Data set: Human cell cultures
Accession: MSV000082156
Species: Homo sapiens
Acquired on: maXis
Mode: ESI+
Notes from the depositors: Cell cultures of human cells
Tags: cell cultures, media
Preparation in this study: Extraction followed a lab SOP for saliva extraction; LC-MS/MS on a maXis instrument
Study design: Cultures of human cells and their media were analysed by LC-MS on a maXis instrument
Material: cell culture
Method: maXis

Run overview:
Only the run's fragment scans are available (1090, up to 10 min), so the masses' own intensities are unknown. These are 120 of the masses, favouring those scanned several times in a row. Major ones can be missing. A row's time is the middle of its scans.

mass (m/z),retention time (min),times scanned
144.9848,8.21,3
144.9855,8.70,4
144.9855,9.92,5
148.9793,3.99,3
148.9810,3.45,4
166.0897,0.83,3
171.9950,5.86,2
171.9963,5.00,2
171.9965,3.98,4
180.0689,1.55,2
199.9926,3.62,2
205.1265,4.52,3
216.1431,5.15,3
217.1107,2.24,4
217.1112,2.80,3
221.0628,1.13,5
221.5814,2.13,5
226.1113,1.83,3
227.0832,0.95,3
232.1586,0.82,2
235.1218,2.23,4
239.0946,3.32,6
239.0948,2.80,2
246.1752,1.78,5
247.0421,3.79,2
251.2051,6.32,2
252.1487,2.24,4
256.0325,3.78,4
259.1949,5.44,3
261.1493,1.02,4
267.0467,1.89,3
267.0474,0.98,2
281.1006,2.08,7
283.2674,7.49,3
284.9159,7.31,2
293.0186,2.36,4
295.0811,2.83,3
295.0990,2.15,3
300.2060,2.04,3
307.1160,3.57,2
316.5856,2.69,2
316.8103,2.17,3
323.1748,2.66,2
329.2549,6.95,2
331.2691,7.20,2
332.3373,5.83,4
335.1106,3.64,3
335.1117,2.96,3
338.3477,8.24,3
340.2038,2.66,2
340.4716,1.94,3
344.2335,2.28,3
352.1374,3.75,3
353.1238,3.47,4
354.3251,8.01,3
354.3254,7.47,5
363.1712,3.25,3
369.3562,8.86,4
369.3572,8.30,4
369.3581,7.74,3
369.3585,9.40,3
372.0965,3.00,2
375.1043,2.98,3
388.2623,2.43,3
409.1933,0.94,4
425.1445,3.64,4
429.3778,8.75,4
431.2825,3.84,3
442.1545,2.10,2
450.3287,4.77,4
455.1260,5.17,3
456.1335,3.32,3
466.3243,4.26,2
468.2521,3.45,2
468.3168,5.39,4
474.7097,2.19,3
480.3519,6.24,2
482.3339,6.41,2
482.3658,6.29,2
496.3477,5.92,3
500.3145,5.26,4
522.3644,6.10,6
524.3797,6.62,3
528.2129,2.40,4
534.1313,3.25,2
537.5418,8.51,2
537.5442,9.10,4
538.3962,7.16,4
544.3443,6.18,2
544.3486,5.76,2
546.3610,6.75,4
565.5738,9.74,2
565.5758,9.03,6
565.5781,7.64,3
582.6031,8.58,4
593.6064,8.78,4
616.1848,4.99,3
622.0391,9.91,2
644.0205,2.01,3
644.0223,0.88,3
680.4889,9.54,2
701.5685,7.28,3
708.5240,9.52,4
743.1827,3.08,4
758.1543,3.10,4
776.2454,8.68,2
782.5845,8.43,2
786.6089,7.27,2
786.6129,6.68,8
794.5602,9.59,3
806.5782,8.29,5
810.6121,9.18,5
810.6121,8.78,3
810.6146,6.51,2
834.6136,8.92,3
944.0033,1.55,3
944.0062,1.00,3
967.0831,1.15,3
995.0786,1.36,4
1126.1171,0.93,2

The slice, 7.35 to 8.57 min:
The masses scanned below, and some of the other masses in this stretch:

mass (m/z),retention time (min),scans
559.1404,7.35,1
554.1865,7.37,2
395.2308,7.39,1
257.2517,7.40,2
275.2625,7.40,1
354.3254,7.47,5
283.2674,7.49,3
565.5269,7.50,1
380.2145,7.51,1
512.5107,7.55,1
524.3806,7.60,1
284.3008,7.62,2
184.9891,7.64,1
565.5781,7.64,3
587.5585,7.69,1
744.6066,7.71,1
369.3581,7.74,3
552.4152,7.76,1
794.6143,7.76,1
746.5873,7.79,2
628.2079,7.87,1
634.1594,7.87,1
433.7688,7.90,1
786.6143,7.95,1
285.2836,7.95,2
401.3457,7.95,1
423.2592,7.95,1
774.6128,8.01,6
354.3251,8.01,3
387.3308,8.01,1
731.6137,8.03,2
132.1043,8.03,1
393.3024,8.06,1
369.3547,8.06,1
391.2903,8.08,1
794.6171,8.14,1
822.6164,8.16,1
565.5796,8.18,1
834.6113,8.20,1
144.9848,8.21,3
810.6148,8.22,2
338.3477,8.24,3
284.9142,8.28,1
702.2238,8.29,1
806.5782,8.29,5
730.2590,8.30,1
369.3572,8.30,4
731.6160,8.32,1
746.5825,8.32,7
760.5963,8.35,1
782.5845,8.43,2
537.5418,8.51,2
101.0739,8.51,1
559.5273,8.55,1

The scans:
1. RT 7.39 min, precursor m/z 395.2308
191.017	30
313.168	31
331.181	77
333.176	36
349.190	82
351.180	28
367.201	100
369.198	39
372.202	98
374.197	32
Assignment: Mass differences fit C2H4 to 367.201, C2H6O to 349.190. No formula scored well. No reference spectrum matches.

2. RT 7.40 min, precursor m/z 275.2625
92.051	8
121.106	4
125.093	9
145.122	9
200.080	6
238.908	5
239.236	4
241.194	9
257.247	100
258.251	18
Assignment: Likely formula C16H34O3 ([M+H]+, ion C16H35O3+). Confidence 0.73.
Peaks: 145.122 C8H17O2+; 239.236 C16H31O+; 257.247 C16H33O2+

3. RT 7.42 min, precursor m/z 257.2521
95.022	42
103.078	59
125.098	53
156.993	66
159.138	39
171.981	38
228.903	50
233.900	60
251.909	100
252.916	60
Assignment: Best ion formula, uncertain: C16H33O2+. A better scan would help confirm this.

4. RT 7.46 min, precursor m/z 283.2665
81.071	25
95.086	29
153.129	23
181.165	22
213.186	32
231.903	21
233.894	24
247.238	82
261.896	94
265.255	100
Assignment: Best ion formula, uncertain: C18H35O2+. Some main peaks are unassigned, so the spectrum may be mixed.

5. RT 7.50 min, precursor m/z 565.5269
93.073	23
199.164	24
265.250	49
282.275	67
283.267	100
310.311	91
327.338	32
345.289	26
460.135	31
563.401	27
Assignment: Best ion formula, uncertain: C36H69O4+. A better scan would help confirm this. Some main peaks are unassigned, so the spectrum may be mixed.

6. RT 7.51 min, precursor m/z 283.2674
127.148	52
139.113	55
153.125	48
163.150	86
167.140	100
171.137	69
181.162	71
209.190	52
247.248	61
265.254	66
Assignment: No formula scored well. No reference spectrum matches.

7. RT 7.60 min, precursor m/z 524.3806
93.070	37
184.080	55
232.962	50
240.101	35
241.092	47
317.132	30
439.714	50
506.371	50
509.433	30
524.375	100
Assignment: Mass differences fit H2O to 506.371. No formula scored well. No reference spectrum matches.

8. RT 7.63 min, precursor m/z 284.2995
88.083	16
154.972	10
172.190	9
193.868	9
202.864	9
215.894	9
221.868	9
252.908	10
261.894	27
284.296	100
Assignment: Best ion formula, uncertain: C18H38NO+. A better scan would help confirm this.

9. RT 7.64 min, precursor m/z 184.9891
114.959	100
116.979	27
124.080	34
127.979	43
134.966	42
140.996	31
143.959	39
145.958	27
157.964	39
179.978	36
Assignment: Likely inorganic or metal-containing ion. A better scan would help confirm this. Confidence 0.71.

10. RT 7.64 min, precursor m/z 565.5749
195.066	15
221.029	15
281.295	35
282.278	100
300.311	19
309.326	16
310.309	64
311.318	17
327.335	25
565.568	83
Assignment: Tentatively N-[2-(hexadecanoylamino)ethyl]octadecanamide, CCCCCCCCCCCCCCCCCC(=O)NCCNC(=O)CCCCCCCCCCCCCCC or a related isomer (C36H72N2O2, [M+H]+). Confidence 0.52.
Peaks: 281.295 C18H37N2+; 282.278 C18H36NO+; 309.326 C20H41N2+; 310.309 C20H40NO+; 327.335 C20H43N2O+; 565.568 precursor
Chance of each structure for C36H72N2O2 [M+H]+: N-[2-(hexadecanoylamino)ethyl]octadecanamide, CCCCCCCCCCCCCCCCCC(=O)NCCNC(=O)CCCCCCCCCCCCCCC (0.43); something else (0.57)

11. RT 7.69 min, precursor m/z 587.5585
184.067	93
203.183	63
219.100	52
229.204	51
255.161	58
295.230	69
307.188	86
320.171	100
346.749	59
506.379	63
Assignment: Elutes with scan 10, and the two masses fit one molecule, C36H72N2O2, as [M+H]+ there and [M+Na]+ here. That would make the ion C36H72N2NaO2+.

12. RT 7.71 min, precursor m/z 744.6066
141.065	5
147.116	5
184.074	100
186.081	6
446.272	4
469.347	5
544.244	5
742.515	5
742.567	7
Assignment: Likely formula C41H79N2O6P ([M+NH4]+, ion C41H83N3O6P+). Confidence 0.74.
Peaks: 141.065 C6H9N2O2+; 446.272 C22H41NO6P+

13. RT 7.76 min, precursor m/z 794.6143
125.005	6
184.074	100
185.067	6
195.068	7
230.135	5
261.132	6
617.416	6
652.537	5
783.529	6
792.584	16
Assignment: ether phosphatidylcholine; PC O-38:5; C46H84NO7P; [M+H]+.
Peaks: 184.074 C5H15NO4P+; 195.068 C10H11O4+

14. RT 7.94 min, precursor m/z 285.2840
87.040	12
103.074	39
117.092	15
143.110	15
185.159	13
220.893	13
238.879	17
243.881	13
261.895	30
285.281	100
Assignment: No formula scored well. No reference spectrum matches.

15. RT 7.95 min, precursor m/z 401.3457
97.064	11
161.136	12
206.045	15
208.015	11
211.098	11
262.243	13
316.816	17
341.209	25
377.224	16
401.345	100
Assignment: Best ion formula, uncertain: C27H45O2+. A better scan would help confirm this. Some main peaks are unassigned, so the spectrum may be mixed.

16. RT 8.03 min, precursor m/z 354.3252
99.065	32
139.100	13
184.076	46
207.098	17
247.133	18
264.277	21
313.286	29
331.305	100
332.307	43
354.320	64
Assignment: By mass alone: 99.065 C3H7N4+. No formula scored well. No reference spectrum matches.

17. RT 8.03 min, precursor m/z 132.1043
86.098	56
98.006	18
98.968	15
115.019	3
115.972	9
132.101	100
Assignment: Best ion formula, uncertain: C6H14NO2+. Confidence 0.51.
Peaks: 86.098 C5H12N+; 132.101 precursor
Chance of each structure for C6H13NO2 [M+H]+: Leucine, CC(C)CC(N)C(=O)O (0.27); something else (0.73)

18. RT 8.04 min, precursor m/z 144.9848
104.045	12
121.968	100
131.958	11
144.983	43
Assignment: The ion is C5H2N2NaS+. A better scan would help confirm this. Some main peaks are unassigned, so the spectrum may be mixed.

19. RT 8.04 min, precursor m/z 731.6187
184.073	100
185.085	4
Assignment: Best ion formula, uncertain: C41H84N2O6P+. A better scan would help confirm this. Confidence 0.79.
Peaks: 184.073 C5H15NO4P+

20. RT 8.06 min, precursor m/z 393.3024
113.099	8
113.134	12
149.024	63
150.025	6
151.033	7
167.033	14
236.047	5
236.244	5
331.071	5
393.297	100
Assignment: The ion is C22H42NaO4+. Another ion of the same compound would help confirm this.

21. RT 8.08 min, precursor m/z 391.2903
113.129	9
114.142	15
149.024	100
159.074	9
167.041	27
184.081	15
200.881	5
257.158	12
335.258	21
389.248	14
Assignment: Likely formula C24H38O4 ([M+H]+, ion C24H39O4+). Confidence 0.70. Class: Benzene and substituted derivatives.
Peaks: 149.024 C8H5O3+; 335.258 C21H35O3+

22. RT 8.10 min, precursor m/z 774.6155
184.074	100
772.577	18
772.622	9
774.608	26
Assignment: Best ion formula, uncertain: C42H85N3O7P+. Confidence 0.51.

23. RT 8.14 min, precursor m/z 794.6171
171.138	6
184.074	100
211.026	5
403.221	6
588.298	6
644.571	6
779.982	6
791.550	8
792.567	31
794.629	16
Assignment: Tentatively the lipid PC O-38:5 (C46H84NO7P, [M+H]+). A better scan would help confirm this. Confidence 0.57.
Peaks: 171.138 C10H19O2+; 184.074 C5H15NO4P+

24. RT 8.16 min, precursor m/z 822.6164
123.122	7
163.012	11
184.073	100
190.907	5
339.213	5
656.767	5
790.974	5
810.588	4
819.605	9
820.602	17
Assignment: Best ion formula, uncertain: C47H85NO8P+.
Peaks: 184.073 C5H15NO4P+

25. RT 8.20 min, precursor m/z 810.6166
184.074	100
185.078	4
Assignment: Best ion formula, uncertain: C46H85NO8P+. Confidence 0.51.
Peaks: 184.074 C5H15NO4P+

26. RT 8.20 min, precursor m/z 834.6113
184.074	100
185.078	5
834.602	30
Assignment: Lipid PC 40:6 (C48H84NO8P, [M+H]+); chains and positions are not fixed. Confidence 0.98.
Peaks: 184.074 C5H15NO4P+; 834.602 precursor

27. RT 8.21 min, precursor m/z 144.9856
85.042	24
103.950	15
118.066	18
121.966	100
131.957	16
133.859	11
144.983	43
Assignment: Best ion formula, uncertain: C5H2N2NaS+. A better scan would help confirm this. Some main peaks are unassigned, so the spectrum may be mixed.

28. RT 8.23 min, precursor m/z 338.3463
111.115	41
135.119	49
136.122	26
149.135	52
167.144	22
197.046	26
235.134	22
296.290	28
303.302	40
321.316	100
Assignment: Tentatively the lipid FA 22:1 amide (C22H43NO, [M+H]+).

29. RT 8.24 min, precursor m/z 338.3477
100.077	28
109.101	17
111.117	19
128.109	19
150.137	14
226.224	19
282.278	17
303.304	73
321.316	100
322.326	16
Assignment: Tentatively the lipid FA 22:1 amide (C22H43NO, [M+H]+). A better scan would help confirm this. Confidence 0.52.
Peaks: 100.077 C5H10NO+; 109.101 C8H13+; 111.117 C8H15+; 128.109 C7H14NO+; 282.278 C18H36NO+; 303.304 C22H39+; 321.316 C22H41O+

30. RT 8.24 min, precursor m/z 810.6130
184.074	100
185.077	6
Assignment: Best ion formula, uncertain: C46H85NO8P+. Confidence 0.51.
Peaks: 184.074 C5H15NO4P+

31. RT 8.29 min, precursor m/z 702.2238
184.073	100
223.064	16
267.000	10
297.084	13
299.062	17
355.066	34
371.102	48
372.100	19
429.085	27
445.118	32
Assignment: Likely siloxane background ion. A better scan would help confirm this. Confidence 0.92.

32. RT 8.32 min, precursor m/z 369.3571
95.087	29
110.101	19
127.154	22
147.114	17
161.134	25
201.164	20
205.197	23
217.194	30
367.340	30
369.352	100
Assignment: Best ion formula, uncertain: C27H45+. The call may need more than this one scan.

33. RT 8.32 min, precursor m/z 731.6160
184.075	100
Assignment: Best ion formula, uncertain: C41H84N2O6P+. Confidence 0.68.

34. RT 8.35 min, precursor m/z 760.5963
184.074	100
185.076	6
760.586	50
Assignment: Likely formula C42H82NO8P ([M+H]+, ion C42H83NO8P+). Confidence 0.81.
Peaks: 184.074 C5H15NO4P+; 760.586 precursor

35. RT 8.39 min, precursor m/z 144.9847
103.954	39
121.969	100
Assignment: Best ion formula, uncertain: C5H2N2NaS+. A better scan would help confirm this. Some main peaks are unassigned, so the spectrum may be mixed.

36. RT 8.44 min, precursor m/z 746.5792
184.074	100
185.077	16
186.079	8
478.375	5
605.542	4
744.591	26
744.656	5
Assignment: Likely formula C41H80NO8P ([M+H]+, ion C41H81NO8P+). Confidence 0.74. Class: Glycerophospholipids.
Peaks: 184.074 C5H15NO4P+

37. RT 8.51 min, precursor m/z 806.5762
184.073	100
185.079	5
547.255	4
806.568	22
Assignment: Likely formula C46H80NO8P ([M+H]+, ion C46H81NO8P+). Confidence 0.94. Class: Glycerophospholipids.
Peaks: 184.073 C5H15NO4P+; 806.568 precursor

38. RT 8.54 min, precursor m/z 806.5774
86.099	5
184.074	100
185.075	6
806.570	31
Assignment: Likely formula C46H80NO8P ([M+H]+, ion C46H81NO8P+). Confidence 0.91.
Peaks: 184.074 C5H15NO4P+; 806.570 precursor

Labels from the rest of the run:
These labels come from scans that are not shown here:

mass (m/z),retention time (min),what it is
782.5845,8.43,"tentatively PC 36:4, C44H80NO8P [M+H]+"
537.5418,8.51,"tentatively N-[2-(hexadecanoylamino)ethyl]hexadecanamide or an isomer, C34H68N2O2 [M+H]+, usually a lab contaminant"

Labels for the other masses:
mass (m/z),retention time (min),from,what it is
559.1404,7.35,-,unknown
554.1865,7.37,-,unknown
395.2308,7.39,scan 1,unknown
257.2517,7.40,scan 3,tentatively C16H33O2+
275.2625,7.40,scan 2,probably C16H34O3 [M+H]+
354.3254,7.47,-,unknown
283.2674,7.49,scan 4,tentatively C18H35O2+ (the spectrum may be mixed)
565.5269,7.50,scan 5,tentatively C36H69O4+ (the spectrum may be mixed)
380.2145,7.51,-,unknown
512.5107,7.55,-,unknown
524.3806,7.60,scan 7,unknown
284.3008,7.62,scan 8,tentatively C18H38NO+
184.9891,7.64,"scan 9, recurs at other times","probably an inorganic or metal-containing ion (perhaps background, or a peak's tail)"
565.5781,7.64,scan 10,"tentatively N-[2-(hexadecanoylamino)ethyl]octadecanamide or an isomer, C36H72N2O2 [M+H]+, usually a lab contaminant"
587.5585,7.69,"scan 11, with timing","probably [M+Na]+ of the molecule that gives 565.5781 (tentatively N-[2-(hexadecanoylamino)ethyl]octadecanamide or an isomer), usually a lab contaminant"
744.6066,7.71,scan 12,probably C41H79N2O6P [M+NH4]+
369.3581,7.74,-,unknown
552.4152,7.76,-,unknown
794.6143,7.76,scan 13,"PC O-38:5, C46H84NO7P [M+H]+"
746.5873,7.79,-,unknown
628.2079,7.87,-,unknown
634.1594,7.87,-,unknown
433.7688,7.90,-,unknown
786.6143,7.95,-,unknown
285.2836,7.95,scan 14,unknown
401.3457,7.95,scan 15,tentatively C27H45O2+ (the spectrum may be mixed)
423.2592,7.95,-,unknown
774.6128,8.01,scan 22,tentatively C42H85N3O7P+
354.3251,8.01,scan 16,unknown
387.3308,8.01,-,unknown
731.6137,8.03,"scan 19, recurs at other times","tentatively C41H84N2O6P+ (perhaps background, or a peak's tail)"
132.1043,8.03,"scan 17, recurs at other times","tentatively C6H14NO2+ (perhaps background, or a peak's tail)"
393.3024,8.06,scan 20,probably C22H42NaO4+
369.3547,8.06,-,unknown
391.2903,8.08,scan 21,probably C24H38O4 [M+H]+
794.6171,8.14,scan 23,"tentatively PC O-38:5, C46H84NO7P [M+H]+"
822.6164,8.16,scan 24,tentatively C47H85NO8P+
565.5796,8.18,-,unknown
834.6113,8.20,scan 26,"PC 40:6, C48H84NO8P [M+H]+"
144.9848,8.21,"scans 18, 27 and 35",probably C5H2N2NaS+ (the spectrum may be mixed)
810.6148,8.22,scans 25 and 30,tentatively C46H85NO8P+
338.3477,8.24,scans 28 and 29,"tentatively FA 22:1 amide, C22H43NO [M+H]+, usually a lab contaminant"
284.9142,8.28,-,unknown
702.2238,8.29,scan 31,probably a siloxane background ion
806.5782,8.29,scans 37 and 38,probably C46H80NO8P [M+H]+
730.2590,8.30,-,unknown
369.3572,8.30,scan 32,tentatively C27H45+
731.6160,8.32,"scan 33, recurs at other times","tentatively C41H84N2O6P+ (perhaps background, or a peak's tail)"
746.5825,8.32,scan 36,probably C41H80NO8P [M+H]+
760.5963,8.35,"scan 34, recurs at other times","probably C42H82NO8P [M+H]+ (perhaps background, or a peak's tail)"
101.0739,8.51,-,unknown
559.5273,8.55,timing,"probably [M+Na]+ of the molecule that gives 537.5418 (tentatively N-[2-(hexadecanoylamino)ethyl]hexadecanamide or an isomer), usually a lab contaminant"

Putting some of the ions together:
- At 7.64 min, 2 masses probably come from one molecule, tentatively N-[2-(hexadecanoylamino)ethyl]octadecanamide or an isomer (C36H72N2O2), usually a lab contaminant: 565.5781 [M+H]+ and 587.5585 [M+Na]+.
- At 8.51 min, 2 masses probably come from one molecule, tentatively N-[2-(hexadecanoylamino)ethyl]hexadecanamide or an isomer (C34H68N2O2), usually a lab contaminant: 537.5418 [M+H]+ and 559.5273 [M+Na]+.